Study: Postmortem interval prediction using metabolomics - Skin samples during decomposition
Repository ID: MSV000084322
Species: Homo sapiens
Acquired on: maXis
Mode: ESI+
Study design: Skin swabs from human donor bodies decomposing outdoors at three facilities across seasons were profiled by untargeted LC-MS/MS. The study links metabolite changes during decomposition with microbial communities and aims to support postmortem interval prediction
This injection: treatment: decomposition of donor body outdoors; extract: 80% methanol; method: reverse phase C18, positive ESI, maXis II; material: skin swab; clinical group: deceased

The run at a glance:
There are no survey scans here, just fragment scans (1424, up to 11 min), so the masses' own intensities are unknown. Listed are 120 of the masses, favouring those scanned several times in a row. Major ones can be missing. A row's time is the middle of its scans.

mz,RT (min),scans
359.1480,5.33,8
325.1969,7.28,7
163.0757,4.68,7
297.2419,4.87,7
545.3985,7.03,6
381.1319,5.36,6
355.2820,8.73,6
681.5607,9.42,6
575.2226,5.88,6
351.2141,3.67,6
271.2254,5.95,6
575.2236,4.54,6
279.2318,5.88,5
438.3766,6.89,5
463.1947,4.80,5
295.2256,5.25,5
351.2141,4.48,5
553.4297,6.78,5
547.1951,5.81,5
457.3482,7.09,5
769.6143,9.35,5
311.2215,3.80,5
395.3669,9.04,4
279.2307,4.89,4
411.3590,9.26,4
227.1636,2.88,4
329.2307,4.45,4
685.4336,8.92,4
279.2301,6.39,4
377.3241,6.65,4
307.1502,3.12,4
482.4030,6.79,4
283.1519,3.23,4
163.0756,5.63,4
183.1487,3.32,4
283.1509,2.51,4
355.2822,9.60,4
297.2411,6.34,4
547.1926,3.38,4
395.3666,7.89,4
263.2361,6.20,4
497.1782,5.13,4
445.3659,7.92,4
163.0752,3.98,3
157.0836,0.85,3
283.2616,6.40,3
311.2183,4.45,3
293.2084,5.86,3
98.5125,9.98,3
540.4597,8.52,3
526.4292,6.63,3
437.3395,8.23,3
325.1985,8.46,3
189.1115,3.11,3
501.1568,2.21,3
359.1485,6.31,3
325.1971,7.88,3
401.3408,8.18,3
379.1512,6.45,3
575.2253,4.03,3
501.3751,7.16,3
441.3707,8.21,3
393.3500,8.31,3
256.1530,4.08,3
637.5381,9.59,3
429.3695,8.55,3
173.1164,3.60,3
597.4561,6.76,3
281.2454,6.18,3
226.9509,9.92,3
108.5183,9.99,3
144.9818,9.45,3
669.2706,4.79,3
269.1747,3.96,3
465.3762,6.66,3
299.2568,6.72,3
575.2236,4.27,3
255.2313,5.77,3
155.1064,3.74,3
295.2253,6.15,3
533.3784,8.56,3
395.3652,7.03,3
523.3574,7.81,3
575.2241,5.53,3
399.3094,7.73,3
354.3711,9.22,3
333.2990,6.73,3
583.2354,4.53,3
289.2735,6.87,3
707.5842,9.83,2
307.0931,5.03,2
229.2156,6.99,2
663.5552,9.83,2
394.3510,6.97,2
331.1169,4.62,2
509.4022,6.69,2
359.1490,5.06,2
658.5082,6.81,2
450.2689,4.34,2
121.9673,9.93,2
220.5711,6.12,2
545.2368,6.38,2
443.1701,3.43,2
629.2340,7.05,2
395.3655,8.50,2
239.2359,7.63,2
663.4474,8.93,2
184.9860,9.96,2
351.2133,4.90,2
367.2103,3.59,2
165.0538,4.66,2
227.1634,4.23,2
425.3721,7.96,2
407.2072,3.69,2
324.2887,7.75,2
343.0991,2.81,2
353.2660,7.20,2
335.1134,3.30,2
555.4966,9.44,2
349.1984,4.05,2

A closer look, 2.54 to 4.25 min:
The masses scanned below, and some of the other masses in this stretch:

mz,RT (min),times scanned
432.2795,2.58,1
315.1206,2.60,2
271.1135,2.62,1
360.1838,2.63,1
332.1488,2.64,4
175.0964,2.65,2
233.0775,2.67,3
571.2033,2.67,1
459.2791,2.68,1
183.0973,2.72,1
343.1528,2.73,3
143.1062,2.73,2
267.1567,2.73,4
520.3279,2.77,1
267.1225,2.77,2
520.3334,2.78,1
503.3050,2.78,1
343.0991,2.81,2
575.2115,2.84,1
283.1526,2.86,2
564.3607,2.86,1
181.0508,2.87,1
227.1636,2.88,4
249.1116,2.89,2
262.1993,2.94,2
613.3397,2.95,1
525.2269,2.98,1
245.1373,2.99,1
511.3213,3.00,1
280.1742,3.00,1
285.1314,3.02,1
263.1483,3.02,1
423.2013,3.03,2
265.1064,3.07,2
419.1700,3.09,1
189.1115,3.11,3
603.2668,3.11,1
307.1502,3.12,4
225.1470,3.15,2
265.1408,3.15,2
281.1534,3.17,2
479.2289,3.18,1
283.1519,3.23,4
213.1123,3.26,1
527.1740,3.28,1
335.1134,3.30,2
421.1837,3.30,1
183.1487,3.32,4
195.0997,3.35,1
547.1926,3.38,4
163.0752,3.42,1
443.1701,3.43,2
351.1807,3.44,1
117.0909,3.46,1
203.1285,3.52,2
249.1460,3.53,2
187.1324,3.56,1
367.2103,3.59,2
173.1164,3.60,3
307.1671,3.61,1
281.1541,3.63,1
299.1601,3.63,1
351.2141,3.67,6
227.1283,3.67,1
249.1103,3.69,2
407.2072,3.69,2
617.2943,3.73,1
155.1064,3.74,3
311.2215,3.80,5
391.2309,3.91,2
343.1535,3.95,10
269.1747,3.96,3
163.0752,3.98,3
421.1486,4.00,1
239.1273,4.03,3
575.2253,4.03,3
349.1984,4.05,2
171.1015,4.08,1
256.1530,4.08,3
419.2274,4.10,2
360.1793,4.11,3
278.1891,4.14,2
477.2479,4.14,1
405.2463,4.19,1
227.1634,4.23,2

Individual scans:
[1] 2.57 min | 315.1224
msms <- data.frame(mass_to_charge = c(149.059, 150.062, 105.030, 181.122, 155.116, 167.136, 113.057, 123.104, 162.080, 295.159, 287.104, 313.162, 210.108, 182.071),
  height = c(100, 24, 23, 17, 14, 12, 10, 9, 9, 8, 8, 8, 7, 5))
Tentatively Diethylene glycol dibenzoate, O=C(OCCOCCOC(=O)c1ccccc1)c1ccccc1 (C18H18O5, [M+H]+). A better scan would help confirm this.
Fragment ions:
- 149.059 C9H9O2+
Structure candidates for C18H18O5 [M+H]+, most likely first:
- Diethylene glycol dibenzoate, O=C(OCCOCCOC(=O)c1ccccc1)c1ccccc1 0.62
- something else 0.38

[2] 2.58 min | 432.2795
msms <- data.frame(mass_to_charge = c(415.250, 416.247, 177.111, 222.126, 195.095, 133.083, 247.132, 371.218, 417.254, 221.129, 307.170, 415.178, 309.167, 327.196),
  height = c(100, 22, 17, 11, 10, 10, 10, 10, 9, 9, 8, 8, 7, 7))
Tentative composition C18H42NO10+. This ion alone may not settle the call.
Fragment ions:
- 416.247 C17H38NO10+
- 415.250 C18H39O10+
- 222.126 C16H16N+
- 177.111 C8H17O4+

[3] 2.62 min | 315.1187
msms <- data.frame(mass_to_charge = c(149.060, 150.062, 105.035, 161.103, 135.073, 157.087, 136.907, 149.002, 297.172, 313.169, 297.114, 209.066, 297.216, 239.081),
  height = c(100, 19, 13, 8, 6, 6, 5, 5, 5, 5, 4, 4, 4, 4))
Tentatively Diethylene glycol dibenzoate, O=C(OCCOCCOC(=O)c1ccccc1)c1ccccc1 (C18H18O5, [M+H]+). A better scan would help confirm this.
Fragment ions:
- 297.114 C18H17O4+
- 157.087 C8H13O3+
- 149.060 C9H9O2+
- 105.035 C7H5O+
Structure candidates for C18H18O5 [M+H]+, most likely first:
- Diethylene glycol dibenzoate, O=C(OCCOCCOC(=O)c1ccccc1)c1ccccc1 0.62
- something else 0.38

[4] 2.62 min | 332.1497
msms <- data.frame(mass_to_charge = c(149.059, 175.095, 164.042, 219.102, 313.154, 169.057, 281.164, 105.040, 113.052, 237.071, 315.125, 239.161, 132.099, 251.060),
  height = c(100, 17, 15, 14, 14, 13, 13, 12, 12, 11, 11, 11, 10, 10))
Tentative composition C18H22NO5+. A better scan would help confirm this.

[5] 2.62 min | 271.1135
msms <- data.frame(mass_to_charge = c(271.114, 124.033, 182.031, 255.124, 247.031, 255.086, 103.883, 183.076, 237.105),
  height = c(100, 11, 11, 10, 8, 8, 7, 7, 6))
Ion formula C11H20NaO6+; adduct and structure open. This ion alone may not settle the call.

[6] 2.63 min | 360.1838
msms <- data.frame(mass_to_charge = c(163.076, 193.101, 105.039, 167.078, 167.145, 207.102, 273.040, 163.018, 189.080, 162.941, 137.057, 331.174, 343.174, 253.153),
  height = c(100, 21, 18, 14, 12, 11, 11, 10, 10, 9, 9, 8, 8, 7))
Tentatively Di(propylene glycol) dibenzoate, CC(COCC(C)OC(=O)c1ccccc1)OC(=O)c1ccccc1 or a related isomer (C20H22O5, [M+NH4]+). A better scan would help confirm this.
Fragment ions:
- 207.102 C12H15O3+
- 193.101 C15H13+
- 167.145 C11H19O+
- 163.076 C10H11O2+
Structure candidates for C20H22O5 [M+NH4]+, most likely first:
- Di(propylene glycol) dibenzoate, CC(COCC(C)OC(=O)c1ccccc1)OC(=O)c1ccccc1 0.23
- 2-(2-benzoyloxypropoxy)propyl benzoate, CC(COC(=O)c1ccccc1)OCC(C)OC(=O)c1ccccc1 0.08
- 2-(1-benzoyloxypropan-2-yloxy)propyl benzoate, CC(COC(=O)c1ccccc1)OC(C)COC(=O)c1ccccc1 0.07
- 3-(3-benzoyloxypropoxy)propyl benzoate, O=C(OCCCOCCCOC(=O)c1ccccc1)c1ccccc1 0.06
- something else 0.56

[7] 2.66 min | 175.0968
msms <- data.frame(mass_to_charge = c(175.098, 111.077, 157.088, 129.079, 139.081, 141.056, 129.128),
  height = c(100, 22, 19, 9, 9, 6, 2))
Ion formula C8H15O4+; adduct and structure open. A better scan would help confirm this.

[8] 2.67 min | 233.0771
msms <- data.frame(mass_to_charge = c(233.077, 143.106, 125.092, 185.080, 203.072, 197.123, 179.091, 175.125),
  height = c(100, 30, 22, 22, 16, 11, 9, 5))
Tentative composition C11H14NaO4+. A better scan would help confirm this.

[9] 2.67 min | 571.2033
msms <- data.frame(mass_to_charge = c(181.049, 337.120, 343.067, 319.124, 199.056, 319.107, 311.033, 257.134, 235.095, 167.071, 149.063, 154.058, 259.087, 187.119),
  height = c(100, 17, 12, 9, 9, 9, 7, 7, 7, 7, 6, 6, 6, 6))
Ion C26H35O14+, likely [M+H]+ of C26H34O14; structure open. Class: Tannins. A better scan would help confirm this.
Fragment ions:
- 343.067 C14H15O10+
- 319.124 C10H23O11+
- 257.134 C20H17+
- 235.095 C13H15O4+
- 181.049 C9H9O4+
- 167.071 C9H11O3+

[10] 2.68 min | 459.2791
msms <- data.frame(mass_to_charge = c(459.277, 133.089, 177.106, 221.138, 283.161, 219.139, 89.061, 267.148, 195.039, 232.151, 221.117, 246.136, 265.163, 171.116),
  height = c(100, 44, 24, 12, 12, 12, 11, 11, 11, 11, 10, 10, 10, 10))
Ion formula C20H43O11+; adduct and structure open. A better scan would help confirm this.

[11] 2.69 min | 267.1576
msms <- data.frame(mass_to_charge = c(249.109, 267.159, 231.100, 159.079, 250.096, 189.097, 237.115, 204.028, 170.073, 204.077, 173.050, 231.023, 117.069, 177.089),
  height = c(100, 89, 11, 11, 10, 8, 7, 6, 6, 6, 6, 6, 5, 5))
Tentative composition C15H23O4+. A better scan would help confirm this. Some main peaks are unassigned, so the spectrum may be mixed.

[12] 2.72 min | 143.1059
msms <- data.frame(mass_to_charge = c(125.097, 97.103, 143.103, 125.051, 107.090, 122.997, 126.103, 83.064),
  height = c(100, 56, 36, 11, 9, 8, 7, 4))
Ion C8H15O2+, likely [M+H]+ of C8H14O2; structure open. A better scan would help confirm this.
Fragment ions:
- 125.097 C8H13O+
Structure candidates for C8H14O2 [M+H]+, most likely first:
- CCCC1CCCC(=O)O1 0.21
- gamma-Octanolactone, CCCCC1CCC(=O)O1 0.05
- something else 0.74

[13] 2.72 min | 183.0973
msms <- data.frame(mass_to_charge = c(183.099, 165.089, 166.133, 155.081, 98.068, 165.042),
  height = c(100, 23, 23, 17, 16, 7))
Ion formula C8H16NaO3+; adduct and structure open. This ion alone may not settle the call.

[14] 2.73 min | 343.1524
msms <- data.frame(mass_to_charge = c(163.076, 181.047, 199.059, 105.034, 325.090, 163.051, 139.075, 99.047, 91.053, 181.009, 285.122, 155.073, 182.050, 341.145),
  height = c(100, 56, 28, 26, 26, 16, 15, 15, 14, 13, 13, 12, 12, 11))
Ion C20H23O5+, likely [M+H]+ of C20H22O5; structure open.
Fragment ions:
- 199.059 C9H11O5+
- 163.076 C10H11O2+
- 139.075 C8H11O2+
- 105.034 C7H5O+
- 91.053 C7H7+
Structure candidates for C20H22O5 [M+H]+, most likely first:
- Di(propylene glycol) dibenzoate, CC(COCC(C)OC(=O)c1ccccc1)OC(=O)c1ccccc1 0.40
- 3-(3-benzoyloxypropoxy)propyl benzoate, O=C(OCCCOCCCOC(=O)c1ccccc1)c1ccccc1 0.11
- 2-(2-benzoyloxypropoxy)propyl benzoate, CC(COC(=O)c1ccccc1)OCC(C)OC(=O)c1ccccc1 0.05
- something else 0.44

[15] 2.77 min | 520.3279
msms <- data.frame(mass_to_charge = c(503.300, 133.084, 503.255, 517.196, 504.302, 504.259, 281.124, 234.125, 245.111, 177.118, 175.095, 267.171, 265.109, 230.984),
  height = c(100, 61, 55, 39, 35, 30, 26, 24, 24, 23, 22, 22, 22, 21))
Tentative composition C22H50NO12+. A better scan would help confirm this.

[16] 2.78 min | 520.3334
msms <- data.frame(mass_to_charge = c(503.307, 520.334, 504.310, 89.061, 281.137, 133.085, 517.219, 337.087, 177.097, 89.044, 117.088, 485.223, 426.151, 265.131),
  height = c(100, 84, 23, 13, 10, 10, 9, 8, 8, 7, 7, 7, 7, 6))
[M+NH4]+ of C22H46O12, probably undecaethylene glycol, OCCOCCOCCOCCOCCOCCOCCOCCOCCOCCOCCO. A better scan would help confirm this.
Fragment ions:
- 520.334 C22H50NO12+ precursor
- 503.307 C22H47O12+
- 281.137 C15H21O5+
- 133.085 C6H13O3+ from *CCOCCOCCO
- 89.061 C4H9O2+ from *CCOCCO
Structure candidates for C22H46O12 [M+NH4]+, most likely first:
- undecaethylene glycol, OCCOCCOCCOCCOCCOCCOCCOCCOCCOCCOCCO 0.79
- something else 0.21

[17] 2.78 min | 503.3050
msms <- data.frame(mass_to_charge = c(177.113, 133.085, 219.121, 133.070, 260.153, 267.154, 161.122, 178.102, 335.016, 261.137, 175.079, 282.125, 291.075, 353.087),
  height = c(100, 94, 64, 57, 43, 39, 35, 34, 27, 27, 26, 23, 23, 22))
Comes out with scan 16, and the two masses fit one molecule, C22H46O12, as [M+NH4]+ there and [M+H]+ here. The ion is then C22H47O12+.

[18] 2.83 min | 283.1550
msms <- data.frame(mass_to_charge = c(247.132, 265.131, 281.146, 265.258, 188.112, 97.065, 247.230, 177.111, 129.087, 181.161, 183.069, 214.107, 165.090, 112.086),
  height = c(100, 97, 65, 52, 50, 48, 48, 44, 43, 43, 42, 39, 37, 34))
Tentative composition C15H23O5+. A better scan would help confirm this. Some main peaks are unassigned, so the spectrum may be mixed.

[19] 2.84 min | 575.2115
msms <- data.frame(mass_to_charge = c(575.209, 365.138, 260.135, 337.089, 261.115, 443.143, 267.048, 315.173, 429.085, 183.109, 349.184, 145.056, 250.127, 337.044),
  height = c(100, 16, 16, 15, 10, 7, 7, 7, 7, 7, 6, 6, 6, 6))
Tentative composition C27H36NaO12+. A better scan would help confirm this.
Fragment ions:
- 575.209 C27H36NaO12+ precursor
- 337.044 C11H13O12+

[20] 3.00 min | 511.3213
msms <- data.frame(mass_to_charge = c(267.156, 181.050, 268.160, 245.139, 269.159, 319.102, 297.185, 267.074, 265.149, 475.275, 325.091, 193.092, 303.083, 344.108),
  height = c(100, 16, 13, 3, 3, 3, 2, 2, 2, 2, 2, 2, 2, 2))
Ion formula C26H48NaO8+; adduct and structure open.
Fragment ions:
- 267.156 C13H24NaO4+
- 181.050 C9H9O4+

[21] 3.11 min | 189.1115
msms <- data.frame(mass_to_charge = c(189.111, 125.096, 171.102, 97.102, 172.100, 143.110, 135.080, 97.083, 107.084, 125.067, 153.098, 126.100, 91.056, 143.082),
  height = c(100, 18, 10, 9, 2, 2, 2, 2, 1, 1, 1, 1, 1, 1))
Level 2: Azelaic acid | C9H16O4 | [M+H]+ | O=C(O)CCCCCCCC(=O)O Stereochemistry is not determined. Compound class: Lipids and lipid-like molecules / Fatty Acyls.
Fragment ions:
- 189.111 C9H17O4+ precursor
- 171.102 C9H15O3+
- 135.080 C9H11O+
- 125.096 C8H13O+
- 107.084 C8H11+
- 97.102 C7H13+

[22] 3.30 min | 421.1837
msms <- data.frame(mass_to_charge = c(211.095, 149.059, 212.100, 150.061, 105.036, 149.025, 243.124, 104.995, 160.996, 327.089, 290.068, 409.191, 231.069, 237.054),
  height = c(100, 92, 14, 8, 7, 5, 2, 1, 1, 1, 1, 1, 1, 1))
Ion formula C22H29O8+; adduct and structure open. Class: Benzene and substituted derivatives.
Fragment ions:
- 211.095 C11H15O4+
- 149.059 C9H9O2+
- 149.025 C8H5O3+

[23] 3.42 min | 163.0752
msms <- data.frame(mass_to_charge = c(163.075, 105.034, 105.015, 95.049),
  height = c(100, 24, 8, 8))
Ion formula C10H11O2+; adduct and structure open. Possibly formed in the source.
Fragment ions:
- 163.075 C10H11O2+ precursor
- 105.034 C7H5O+
- 95.049 C6H7O+

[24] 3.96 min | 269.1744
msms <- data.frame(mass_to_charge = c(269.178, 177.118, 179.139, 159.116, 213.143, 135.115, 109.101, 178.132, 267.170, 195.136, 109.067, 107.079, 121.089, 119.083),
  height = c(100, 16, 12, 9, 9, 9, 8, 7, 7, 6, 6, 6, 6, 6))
Tentative composition C15H25O4+.

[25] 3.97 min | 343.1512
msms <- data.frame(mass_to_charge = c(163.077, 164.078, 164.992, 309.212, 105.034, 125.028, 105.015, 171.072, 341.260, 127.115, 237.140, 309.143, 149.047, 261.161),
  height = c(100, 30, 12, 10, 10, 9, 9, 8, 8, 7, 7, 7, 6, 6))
Tentatively Di(propylene glycol) dibenzoate, CC(COCC(C)OC(=O)c1ccccc1)OC(=O)c1ccccc1 (C20H22O5, [M+H]+).
Fragment ions:
- 163.077 C10H11O2+
- 105.034 C7H5O+
Structure candidates for C20H22O5 [M+H]+, most likely first:
- Di(propylene glycol) dibenzoate, CC(COCC(C)OC(=O)c1ccccc1)OC(=O)c1ccccc1 0.54
- something else 0.46

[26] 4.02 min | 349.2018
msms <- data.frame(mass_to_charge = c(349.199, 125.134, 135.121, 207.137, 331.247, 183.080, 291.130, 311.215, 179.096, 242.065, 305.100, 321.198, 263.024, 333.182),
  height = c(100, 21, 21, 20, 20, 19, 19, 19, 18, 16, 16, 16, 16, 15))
Tentative composition C18H30NaO5+. This ion alone may not settle the call.

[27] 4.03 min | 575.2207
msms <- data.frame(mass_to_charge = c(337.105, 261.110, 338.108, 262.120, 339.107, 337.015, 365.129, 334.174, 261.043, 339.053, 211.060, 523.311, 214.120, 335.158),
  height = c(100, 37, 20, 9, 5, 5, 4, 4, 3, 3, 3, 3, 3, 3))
Tentative composition C31H36NaO9+.

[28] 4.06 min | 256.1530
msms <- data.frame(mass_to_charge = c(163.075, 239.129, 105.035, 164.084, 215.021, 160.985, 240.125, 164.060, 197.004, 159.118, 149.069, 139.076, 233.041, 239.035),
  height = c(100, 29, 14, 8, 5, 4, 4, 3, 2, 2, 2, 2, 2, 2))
Ion C13H22NO4+, likely [M+NH4]+ of C13H18O4; structure open. Class: Benzene and substituted derivatives.
Fragment ions:
- 239.129 C13H19O4+
- 163.075 C10H11O2+
- 105.035 C7H5O+

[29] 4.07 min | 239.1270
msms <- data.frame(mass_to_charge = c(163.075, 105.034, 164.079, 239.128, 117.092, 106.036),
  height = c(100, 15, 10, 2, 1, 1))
Ion C13H19O4+, likely [M+H]+ of C13H18O4; structure open. Class: Benzene and substituted derivatives.
Fragment ions:
- 239.128 C13H19O4+ precursor
- 163.075 C10H11O2+
- 105.034 C7H5O+

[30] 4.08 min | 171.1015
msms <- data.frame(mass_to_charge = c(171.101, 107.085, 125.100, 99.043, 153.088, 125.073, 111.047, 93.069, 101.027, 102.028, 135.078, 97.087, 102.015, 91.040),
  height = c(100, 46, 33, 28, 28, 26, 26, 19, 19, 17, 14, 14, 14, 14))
Ion formula C9H15O3+; adduct and structure open. A better scan would help confirm this.

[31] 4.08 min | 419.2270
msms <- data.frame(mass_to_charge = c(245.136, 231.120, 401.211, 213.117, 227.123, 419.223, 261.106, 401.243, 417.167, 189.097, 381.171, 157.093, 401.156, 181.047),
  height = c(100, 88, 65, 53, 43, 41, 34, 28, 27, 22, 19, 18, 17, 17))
Tentative composition C20H35O9+. A better scan would help confirm this. Some main peaks are unassigned, so the spectrum may be mixed.

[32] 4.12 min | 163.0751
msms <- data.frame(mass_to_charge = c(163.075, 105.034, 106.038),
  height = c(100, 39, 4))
Ion formula C10H11O2+; adduct and structure open. Possibly formed in the source.
Fragment ions:
- 163.075 C10H11O2+ precursor
- 105.034 C7H5O+

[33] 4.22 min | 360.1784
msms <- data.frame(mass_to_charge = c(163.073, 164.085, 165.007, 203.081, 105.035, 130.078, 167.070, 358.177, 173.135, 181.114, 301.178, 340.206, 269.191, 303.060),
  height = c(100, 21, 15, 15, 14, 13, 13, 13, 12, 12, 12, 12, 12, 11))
Tentative composition C20H26NO5+. A better scan would help confirm this. Some main peaks are unassigned, so the spectrum may be mixed.

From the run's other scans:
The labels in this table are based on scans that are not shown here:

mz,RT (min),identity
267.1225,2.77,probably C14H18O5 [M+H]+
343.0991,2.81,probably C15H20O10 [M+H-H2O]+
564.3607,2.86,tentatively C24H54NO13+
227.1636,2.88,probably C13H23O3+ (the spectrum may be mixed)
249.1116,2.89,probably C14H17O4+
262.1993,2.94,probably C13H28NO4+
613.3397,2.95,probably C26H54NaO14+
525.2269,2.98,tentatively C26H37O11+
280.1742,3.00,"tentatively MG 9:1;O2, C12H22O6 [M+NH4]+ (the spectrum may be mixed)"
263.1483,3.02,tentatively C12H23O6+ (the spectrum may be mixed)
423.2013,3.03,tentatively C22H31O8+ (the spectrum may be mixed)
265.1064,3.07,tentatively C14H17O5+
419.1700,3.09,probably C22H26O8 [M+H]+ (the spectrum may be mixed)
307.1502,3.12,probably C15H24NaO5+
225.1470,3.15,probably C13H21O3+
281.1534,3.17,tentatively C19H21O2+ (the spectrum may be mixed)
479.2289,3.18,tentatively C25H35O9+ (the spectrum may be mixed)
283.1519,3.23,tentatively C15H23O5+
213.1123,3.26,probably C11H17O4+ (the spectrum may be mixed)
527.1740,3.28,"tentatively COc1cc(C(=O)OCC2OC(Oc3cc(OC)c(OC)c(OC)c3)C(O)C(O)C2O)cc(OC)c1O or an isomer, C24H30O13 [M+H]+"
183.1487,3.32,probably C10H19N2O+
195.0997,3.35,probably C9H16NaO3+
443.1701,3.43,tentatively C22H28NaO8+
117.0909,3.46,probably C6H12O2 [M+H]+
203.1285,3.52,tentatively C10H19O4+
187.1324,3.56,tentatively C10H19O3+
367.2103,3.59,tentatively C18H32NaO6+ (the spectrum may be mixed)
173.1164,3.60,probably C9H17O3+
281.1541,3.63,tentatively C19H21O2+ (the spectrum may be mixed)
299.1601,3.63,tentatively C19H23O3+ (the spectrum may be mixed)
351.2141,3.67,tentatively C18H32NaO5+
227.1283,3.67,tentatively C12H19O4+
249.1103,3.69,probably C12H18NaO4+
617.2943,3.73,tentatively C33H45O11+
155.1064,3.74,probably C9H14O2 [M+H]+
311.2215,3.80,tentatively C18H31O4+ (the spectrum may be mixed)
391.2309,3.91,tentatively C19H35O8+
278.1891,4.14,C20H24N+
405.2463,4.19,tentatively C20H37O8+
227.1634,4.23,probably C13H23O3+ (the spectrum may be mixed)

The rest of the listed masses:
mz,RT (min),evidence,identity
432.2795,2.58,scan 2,tentatively C18H42NO10+
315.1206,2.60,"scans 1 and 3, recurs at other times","tentatively Diethylene glycol dibenzoate, C18H18O5 [M+H]+, usually a lab contaminant (perhaps background, or a peak's tail)"
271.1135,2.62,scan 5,probably C11H20NaO6+
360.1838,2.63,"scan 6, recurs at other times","tentatively Di(propylene glycol) dibenzoate or an isomer, C20H22O5 [M+NH4]+, usually a lab contaminant (perhaps background, or a peak's tail)"
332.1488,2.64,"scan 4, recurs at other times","tentatively C18H22NO5+ (perhaps background, or a peak's tail)"
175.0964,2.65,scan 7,probably C8H15O4+
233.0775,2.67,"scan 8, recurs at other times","tentatively C11H14NaO4+ (perhaps background, or a peak's tail)"
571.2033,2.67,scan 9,probably C26H34O14 [M+H]+
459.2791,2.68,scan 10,probably C20H43O11+
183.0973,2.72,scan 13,probably C8H16NaO3+
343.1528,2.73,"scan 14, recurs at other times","probably C20H22O5 [M+H]+ (perhaps background, or a peak's tail)"
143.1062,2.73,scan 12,probably C8H14O2 [M+H]+
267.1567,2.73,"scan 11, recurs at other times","tentatively C15H23O4+ (the spectrum may be mixed) (perhaps background, or a peak's tail)"
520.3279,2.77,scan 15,tentatively C22H50NO12+
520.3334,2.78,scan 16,"likely undecaethylene glycol, C22H46O12 [M+NH4]+, usually a lab contaminant"
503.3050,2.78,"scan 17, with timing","probably [M+H]+ of the molecule that gives 520.3334 (likely undecaethylene glycol), usually a lab contaminant"
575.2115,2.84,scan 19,tentatively C27H36NaO12+
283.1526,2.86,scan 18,tentatively C15H23O5+ (the spectrum may be mixed)
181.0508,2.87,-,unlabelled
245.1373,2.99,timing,probably [M+H-H2O]+ of the molecule that gives 280.1742 (tentatively MG 9:1;O2)
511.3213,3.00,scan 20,C26H48NaO8+
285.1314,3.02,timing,probably [M+Na]+ of the molecule that gives 280.1742 (tentatively MG 9:1;O2)
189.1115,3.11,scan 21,"putatively Azelaic acid, C9H16O4 [M+H]+"
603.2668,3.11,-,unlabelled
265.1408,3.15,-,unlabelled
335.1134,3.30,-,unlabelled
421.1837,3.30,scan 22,C22H29O8+
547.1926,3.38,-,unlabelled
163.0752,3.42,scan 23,C10H11O2+
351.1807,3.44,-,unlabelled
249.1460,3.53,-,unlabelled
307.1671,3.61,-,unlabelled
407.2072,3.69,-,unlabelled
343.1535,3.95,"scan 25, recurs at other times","tentatively Di(propylene glycol) dibenzoate, C20H22O5 [M+H]+, usually a lab contaminant (perhaps background, or a peak's tail)"
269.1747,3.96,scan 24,tentatively C15H25O4+
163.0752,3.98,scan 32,C10H11O2+
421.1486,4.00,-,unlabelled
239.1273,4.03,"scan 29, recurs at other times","probably C13H18O4 [M+H]+ (perhaps background, or a peak's tail)"
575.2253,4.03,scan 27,tentatively C31H36NaO9+
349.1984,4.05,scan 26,tentatively C18H30NaO5+
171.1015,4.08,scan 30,probably C9H15O3+
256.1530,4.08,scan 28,probably C13H18O4 [M+NH4]+
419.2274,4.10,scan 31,tentatively C20H35O9+ (the spectrum may be mixed)
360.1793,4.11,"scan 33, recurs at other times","tentatively C20H26NO5+ (the spectrum may be mixed) (perhaps background, or a peak's tail)"
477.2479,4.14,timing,probably [2M+H]+ of the molecule that gives 256.1530 (C13H18O4)

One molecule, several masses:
- At 2.78 min, 2 masses probably come from one molecule, likely undecaethylene glycol (C22H46O12), usually a lab contaminant: 520.3334 [M+NH4]+ and 503.3050 [M+H]+.
- At 3.00 min, 3 masses probably come from one molecule, tentatively MG 9:1;O2 (C12H22O6): 280.1742 [M+NH4]+, 285.1314 [M+Na]+ and 245.1373 [M+H-H2O]+.
- At 4.08 min, 2 masses probably come from one molecule, C13H18O4: 256.1530 [M+NH4]+ and 477.2479 [2M+H]+.